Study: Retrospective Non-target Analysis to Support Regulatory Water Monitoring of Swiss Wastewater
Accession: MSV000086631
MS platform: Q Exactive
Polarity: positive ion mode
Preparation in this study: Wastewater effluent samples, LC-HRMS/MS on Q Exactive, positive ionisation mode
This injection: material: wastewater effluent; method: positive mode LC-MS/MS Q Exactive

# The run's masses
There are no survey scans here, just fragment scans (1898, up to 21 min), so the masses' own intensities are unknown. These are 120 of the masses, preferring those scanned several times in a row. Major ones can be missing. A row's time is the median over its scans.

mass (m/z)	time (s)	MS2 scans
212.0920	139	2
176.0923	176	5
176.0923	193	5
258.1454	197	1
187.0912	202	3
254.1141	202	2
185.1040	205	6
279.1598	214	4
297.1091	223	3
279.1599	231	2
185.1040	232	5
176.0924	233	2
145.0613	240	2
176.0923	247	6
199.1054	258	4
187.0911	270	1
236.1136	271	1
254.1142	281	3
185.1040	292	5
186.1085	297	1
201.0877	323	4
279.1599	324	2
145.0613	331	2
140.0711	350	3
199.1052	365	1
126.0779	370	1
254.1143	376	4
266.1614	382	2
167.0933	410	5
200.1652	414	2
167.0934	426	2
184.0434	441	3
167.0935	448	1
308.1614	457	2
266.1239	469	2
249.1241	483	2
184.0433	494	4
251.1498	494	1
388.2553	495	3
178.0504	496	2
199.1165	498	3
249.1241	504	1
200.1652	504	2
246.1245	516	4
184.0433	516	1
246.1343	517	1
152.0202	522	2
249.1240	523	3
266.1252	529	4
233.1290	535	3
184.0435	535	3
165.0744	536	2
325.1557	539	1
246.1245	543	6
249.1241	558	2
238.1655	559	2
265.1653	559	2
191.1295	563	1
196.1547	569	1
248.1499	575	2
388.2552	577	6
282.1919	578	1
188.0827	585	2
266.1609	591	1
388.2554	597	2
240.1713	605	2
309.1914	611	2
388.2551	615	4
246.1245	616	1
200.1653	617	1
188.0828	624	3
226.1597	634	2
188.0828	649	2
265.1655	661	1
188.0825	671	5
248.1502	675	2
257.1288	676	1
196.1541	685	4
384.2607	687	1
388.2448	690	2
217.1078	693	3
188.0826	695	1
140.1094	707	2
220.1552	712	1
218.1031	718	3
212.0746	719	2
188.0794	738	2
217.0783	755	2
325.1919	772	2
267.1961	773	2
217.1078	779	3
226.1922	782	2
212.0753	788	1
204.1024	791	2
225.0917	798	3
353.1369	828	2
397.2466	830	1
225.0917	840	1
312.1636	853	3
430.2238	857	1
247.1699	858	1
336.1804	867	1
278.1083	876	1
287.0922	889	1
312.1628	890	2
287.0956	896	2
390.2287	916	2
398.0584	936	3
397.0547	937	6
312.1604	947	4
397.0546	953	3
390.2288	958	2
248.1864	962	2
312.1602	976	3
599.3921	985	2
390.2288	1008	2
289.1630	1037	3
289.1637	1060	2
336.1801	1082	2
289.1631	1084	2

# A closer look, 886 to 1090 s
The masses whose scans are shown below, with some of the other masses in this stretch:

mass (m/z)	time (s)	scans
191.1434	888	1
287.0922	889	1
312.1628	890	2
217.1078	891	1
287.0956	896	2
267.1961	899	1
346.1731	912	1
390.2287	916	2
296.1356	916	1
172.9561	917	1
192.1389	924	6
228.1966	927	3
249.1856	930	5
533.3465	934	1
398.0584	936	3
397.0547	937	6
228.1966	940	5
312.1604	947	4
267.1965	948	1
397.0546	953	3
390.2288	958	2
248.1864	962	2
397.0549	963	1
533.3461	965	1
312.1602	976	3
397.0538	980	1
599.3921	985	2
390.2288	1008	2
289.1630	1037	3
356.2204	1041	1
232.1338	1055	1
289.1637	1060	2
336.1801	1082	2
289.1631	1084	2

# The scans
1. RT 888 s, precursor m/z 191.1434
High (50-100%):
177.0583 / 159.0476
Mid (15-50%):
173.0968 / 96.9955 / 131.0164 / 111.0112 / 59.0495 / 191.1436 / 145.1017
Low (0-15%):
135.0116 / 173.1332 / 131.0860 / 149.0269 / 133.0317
Tentative composition C13H19O+. Some main peaks are unassigned, so the spectrum may be mixed.

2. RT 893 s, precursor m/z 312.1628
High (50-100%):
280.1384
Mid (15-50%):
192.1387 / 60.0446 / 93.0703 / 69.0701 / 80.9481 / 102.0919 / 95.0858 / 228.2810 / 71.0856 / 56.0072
Low-mass fragments fit 102.0919 C5H12NO+, 95.0858 C7H11+, 93.0703 C7H9+, 71.0856 C5H11+, 69.0701 C5H9+, 60.0446 C2H6NO+. No confident formula. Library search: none.

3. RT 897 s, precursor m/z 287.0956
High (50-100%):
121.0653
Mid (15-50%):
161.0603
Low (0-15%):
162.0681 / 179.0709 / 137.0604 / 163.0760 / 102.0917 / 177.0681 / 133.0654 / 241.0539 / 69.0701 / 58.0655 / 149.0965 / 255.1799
C13H18O5S, [M+H]+: Ethofumesate or an isomer (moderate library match). CCOC1Oc2ccc(OS(C)(=O)=O)cc2C1(C)C. Compound class: Organoheterocyclic compounds / Coumarans.
Peaks: 241.0539 = C11H13O4S+ loss of C2H6O | 179.0709 = C10H11O3+ loss of C3H8O2S | 163.0760 = C10H11O2+ loss of C3H8O3S | 162.0681 = C10H10O2+• | 161.0603 = C10H9O2+ | 149.0965 = C10H13O+ loss of C3H6O4S | 137.0604 = C8H9O2+ loss of C5H10O3S | 133.0654 = C9H9O+ loss of C4H10O4S | 121.0653 = C8H9O+ loss of C5H10O4S

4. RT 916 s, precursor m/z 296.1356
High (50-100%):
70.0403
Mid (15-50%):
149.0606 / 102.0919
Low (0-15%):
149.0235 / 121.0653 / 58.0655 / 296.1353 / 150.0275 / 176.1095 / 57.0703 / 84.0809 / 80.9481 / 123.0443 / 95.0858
Low-mass fragments fit 123.0443 C7H7O2+, 121.0653 C8H9O+, 102.0919 C5H12NO+, 95.0858 C7H11+, 84.0809 C5H10N+, 70.0403 C2H4N3+, 58.0655 C3H8N+, 57.0703 C4H9+. Candidate ion formulas, none certain: C12H18N5O4+, score 0.11. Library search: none.

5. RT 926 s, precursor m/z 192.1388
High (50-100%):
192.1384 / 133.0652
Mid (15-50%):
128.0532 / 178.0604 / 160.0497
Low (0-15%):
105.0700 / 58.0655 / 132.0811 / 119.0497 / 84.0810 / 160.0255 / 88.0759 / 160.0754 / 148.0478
Composition C12H18NO+; not identified further. (p = 0.97).
Peaks: 192.1384 = C12H18NO+ precursor | 133.0652 = C9H9O+ loss of C3H9N | 132.0811 = C9H10N+ loss of C3H8O | 119.0497 = C8H7O+ loss of C4H11N | 105.0700 = C8H9+ loss of C4H9NO | 88.0759 = C4H10NO+ loss of C8H8 | 84.0810 = C5H10N+ loss of C7H8O | 58.0655 = C3H8N+ loss of C9H10O

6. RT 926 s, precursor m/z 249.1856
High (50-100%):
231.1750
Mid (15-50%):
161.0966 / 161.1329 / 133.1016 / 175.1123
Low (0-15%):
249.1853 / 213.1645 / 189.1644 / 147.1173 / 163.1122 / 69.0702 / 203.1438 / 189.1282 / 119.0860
Likely formula C16H24O2 ([M+H]+, ion C16H25O2+). (p = 0.83).
Peaks: 249.1853 = C16H25O2+ precursor | 231.1750 = C16H23O+ loss of H2O | 213.1645 = C16H21+ loss of 2 H2O | 203.1438 = C14H19O+ loss of C2H6O | 189.1644 = C14H21+ loss of C2H4O2 | 189.1282 = C13H17O+ loss of C3H8O | 175.1123 = C12H15O+ loss of C4H10O | 163.1122 = C11H15O+ loss of C5H10O | 161.1329 = C12H17+ loss of C4H8O2 | 161.0966 = C11H13O+ loss of C5H12O | 147.1173 = C11H15+ loss of C5H10O2 | 133.1016 = C10H13+ loss of C6H12O2 | 119.0860 = C9H11+ loss of C7H14O2 | 69.0702 = C5H9+ loss of C11H16O2

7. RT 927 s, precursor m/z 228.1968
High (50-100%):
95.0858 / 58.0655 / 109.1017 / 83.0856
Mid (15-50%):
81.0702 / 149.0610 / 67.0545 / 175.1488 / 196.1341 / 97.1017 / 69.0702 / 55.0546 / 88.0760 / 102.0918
Composition C13H26NO2+; not identified further. (p = 1.00).
Peaks: 175.1488 = C13H19+ loss of 2 H2O + NH3 | 109.1017 = C8H13+ loss of C5H13NO2 | 97.1017 = C7H13+ loss of C6H13NO2 | 95.0858 = C7H11+ loss of C6H15NO2 | 83.0856 = C6H11+ loss of C7H15NO2 | 81.0702 = C6H9+ loss of C7H17NO2 | 69.0702 = C5H9+ loss of C8H17NO2 | 67.0545 = C5H7+ loss of C8H19NO2 | 55.0546 = C4H7+ loss of C9H19NO2

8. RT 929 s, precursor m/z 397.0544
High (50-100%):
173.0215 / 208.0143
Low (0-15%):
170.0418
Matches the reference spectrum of Fluopyram. Formula C16H11ClF6N2O, ion [M+H]+, structure O=C(NCCc1ncc(C(F)(F)F)cc1Cl)c1ccccc1C(F)(F)F. (Benzene and substituted derivatives).
Peaks: 208.0143 = C8H6ClF3N+ loss of C8H6F3NO | 173.0215 = C8H4F3O+ | 170.0418 = C8H6F2NO+

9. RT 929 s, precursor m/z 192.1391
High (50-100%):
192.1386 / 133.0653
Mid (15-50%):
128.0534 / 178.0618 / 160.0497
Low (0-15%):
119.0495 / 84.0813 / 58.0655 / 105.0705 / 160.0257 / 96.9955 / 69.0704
Composition C12H18NO+; not identified further. (p = 0.97).
Peaks: 192.1386 = C12H18NO+ precursor | 133.0653 = C9H9O+ loss of C3H9N | 119.0495 = C8H7O+ loss of C4H11N | 105.0705 = C8H9+ loss of C4H9NO | 84.0813 = C5H10N+ loss of C7H8O | 69.0704 = C5H9+ loss of C7H9NO | 58.0655 = C3H8N+ loss of C9H10O

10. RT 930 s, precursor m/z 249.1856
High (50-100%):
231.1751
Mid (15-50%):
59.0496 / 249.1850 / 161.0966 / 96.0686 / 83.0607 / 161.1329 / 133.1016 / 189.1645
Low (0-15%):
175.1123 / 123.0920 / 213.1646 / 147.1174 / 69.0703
Composition C16H25O2+; not identified further. (p = 1.00).
Peaks: 249.1850 = C16H25O2+ precursor | 231.1751 = C16H23O+ loss of H2O | 213.1646 = C16H21+ loss of 2 H2O | 189.1645 = C14H21+ loss of C2H4O2 | 175.1123 = C12H15O+ loss of C4H10O | 161.1329 = C12H17+ loss of C4H8O2 | 161.0966 = C11H13O+ loss of C5H12O | 147.1174 = C11H15+ loss of C5H10O2 | 133.1016 = C10H13+ loss of C6H12O2 | 69.0703 = C5H9+ loss of C11H16O2 | 59.0496 = C3H7O+ loss of C13H18O

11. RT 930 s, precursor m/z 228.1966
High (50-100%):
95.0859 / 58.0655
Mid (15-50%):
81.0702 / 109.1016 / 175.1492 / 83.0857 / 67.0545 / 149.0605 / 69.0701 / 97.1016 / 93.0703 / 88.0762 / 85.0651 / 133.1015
Composition C13H26NO2+; not identified further. (p = 1.00).
Peaks: 175.1492 = C13H19+ loss of 2 H2O + NH3 | 133.1015 = C10H13+ | 109.1016 = C8H13+ loss of C5H13NO2 | 97.1016 = C7H13+ loss of C6H13NO2 | 95.0859 = C7H11+ loss of C6H15NO2 | 93.0703 = C7H9+ | 85.0651 = C5H9O+ loss of C8H17NO | 83.0857 = C6H11+ loss of C7H15NO2 | 81.0702 = C6H9+ loss of C7H17NO2 | 69.0701 = C5H9+ loss of C8H17NO2 | 67.0545 = C5H7+ loss of C8H19NO2

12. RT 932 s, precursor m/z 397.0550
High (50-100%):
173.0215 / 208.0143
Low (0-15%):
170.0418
Putatively Fluopyram (C16H11ClF6N2O, [M+H]+): O=C(NCCc1ncc(C(F)(F)F)cc1Cl)c1ccccc1C(F)(F)F. Belongs to Benzenoids > Benzene and substituted derivatives.
Peaks: 208.0143 = C8H6ClF3N+ loss of C8H6F3NO | 173.0215 = C8H4F3O+ | 170.0418 = C8H6F2NO+

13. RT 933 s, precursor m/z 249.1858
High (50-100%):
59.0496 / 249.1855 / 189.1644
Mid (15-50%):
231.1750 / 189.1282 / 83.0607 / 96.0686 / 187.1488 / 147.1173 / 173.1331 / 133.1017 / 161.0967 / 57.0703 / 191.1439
Composition C16H25O2+; not identified further. (p = 1.00).
Peaks: 249.1855 = C16H25O2+ precursor | 231.1750 = C16H23O+ loss of H2O | 191.1439 = C13H19O+ loss of C3H6O | 189.1644 = C14H21+ loss of C2H4O2 | 189.1282 = C13H17O+ loss of C3H8O | 187.1488 = C14H19+ loss of C2H6O2 | 173.1331 = C13H17+ loss of C3H8O2 | 161.0967 = C11H13O+ loss of C5H12O | 147.1173 = C11H15+ loss of C5H10O2 | 133.1017 = C10H13+ loss of C6H12O2 | 59.0496 = C3H7O+ loss of C13H18O | 57.0703 = C4H9+ loss of C12H16O2

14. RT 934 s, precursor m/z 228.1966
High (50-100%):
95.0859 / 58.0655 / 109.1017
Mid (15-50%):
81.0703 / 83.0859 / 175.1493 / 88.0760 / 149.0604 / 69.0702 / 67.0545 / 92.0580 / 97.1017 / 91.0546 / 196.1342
Composition C13H26NO2+; not identified further. (p = 1.00).
Peaks: 175.1493 = C13H19+ loss of 2 H2O + NH3 | 109.1017 = C8H13+ loss of C5H13NO2 | 97.1017 = C7H13+ loss of C6H13NO2 | 95.0859 = C7H11+ loss of C6H15NO2 | 91.0546 = C7H7+ | 83.0859 = C6H11+ loss of C7H15NO2 | 81.0703 = C6H9+ loss of C7H17NO2 | 69.0702 = C5H9+ loss of C8H17NO2 | 67.0545 = C5H7+ loss of C8H19NO2

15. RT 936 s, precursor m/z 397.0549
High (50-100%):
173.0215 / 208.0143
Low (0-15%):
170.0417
[M+H]+, C16H11ClF6N2O, O=C(NCCc1ncc(C(F)(F)F)cc1Cl)c1ccccc1C(F)(F)F, Fluopyram [level 2]. (Benzene and substituted derivatives).
Peaks: 208.0143 = C8H6ClF3N+ loss of C8H6F3NO | 173.0215 = C8H4F3O+ | 170.0417 = C8H6F2NO+

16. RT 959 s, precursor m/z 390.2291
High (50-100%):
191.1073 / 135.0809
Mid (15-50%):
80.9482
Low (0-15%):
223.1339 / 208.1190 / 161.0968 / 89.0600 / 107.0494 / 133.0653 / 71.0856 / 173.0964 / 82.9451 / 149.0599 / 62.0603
Likely formula C22H28O5 ([M+NH4]+, ion C22H32NO5+). (p = 0.98). Class: Benzene and substituted derivatives.
Chance of each structure for C22H28O5 [M+NH4]+: COCC(O)COc1ccc(C(C)(C)c2ccc(OCC3CO3)cc2)cc1, p=46% | COC(CO)COc1ccc(C(C)(C)c2ccc(OCC3CO3)cc2)cc1, p=10% | none of these, p=44%
Peaks: 223.1339 = C13H19O3+ loss of C9H13NO2 | 208.1190 = C8H18NO5+ loss of C14H14 | 191.1073 = C12H15O2+ loss of C10H17NO3 | 161.0968 = C11H13O+ | 135.0809 = C9H11O+ | 133.0653 = C9H9O+ | 107.0494 = C7H7O+ | 71.0856 = C5H11+

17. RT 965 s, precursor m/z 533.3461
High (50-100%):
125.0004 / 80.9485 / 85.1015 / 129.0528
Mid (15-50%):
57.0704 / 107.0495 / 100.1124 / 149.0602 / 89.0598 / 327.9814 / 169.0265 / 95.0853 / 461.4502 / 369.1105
Low-mass fragments fit 107.0495 C7H7O+, 100.1124 C6H14N+, 89.0598 C4H9O2+, 85.1015 C6H13+, 57.0704 C4H9+. No confident formula. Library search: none.

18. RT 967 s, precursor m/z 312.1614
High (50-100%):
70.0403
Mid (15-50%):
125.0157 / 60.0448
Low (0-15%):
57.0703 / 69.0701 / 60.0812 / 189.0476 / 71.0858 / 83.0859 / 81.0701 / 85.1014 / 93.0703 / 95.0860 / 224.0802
Tentative composition C19H22NO3+. This scan alone may not settle the call.

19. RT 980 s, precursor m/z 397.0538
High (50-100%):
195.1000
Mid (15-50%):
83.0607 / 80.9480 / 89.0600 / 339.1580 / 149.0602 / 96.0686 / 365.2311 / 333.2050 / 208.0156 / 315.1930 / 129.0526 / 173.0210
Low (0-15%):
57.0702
Low-mass fragments fit 89.0600 C4H9O2+, 83.0607 C4H7N2+, 57.0702 C4H9+. No confident formula. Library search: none.

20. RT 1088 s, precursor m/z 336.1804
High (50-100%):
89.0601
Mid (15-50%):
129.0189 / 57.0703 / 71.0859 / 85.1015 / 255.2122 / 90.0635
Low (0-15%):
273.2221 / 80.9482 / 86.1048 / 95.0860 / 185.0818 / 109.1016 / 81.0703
Low-mass fragments fit 129.0189 C5H5O4+, 109.1016 C8H13+, 95.0860 C7H11+, 89.0601 C4H9O2+, 85.1015 C6H13+, 81.0703 C6H9+, 71.0859 C5H11+, 57.0703 C4H9+. No confident formula. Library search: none.

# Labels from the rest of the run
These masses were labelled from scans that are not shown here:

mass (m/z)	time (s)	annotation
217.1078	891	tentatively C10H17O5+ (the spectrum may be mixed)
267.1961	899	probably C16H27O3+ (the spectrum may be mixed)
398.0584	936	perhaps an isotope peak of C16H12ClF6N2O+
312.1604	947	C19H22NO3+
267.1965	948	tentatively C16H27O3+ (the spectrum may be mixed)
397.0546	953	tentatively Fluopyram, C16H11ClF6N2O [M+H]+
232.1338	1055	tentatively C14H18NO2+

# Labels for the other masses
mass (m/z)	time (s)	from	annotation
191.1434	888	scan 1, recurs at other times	tentatively C13H19O+ (the spectrum may be mixed) (perhaps background, or a peak's tail)
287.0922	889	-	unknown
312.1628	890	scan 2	unknown
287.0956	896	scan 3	tentatively Ethofumesate or an isomer, C13H18O5S [M+H]+
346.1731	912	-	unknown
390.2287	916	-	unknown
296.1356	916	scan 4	unknown
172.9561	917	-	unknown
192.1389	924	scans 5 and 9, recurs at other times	C12H18NO+ (perhaps background, or a peak's tail)
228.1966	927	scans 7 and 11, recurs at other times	C13H26NO2+ (perhaps background, or a peak's tail)
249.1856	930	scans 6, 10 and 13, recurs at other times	probably C16H24O2 [M+H]+ (perhaps background, or a peak's tail)
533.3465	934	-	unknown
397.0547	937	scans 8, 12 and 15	putatively Fluopyram, C16H11ClF6N2O [M+H]+
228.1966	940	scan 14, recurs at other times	C13H26NO2+ (perhaps background, or a peak's tail)
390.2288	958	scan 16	probably C22H28O5 [M+NH4]+
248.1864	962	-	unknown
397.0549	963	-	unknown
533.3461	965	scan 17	unknown
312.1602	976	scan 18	tentatively C19H22NO3+
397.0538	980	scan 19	unknown
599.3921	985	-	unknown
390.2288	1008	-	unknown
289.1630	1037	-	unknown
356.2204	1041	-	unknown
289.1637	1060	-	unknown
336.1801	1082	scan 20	unknown
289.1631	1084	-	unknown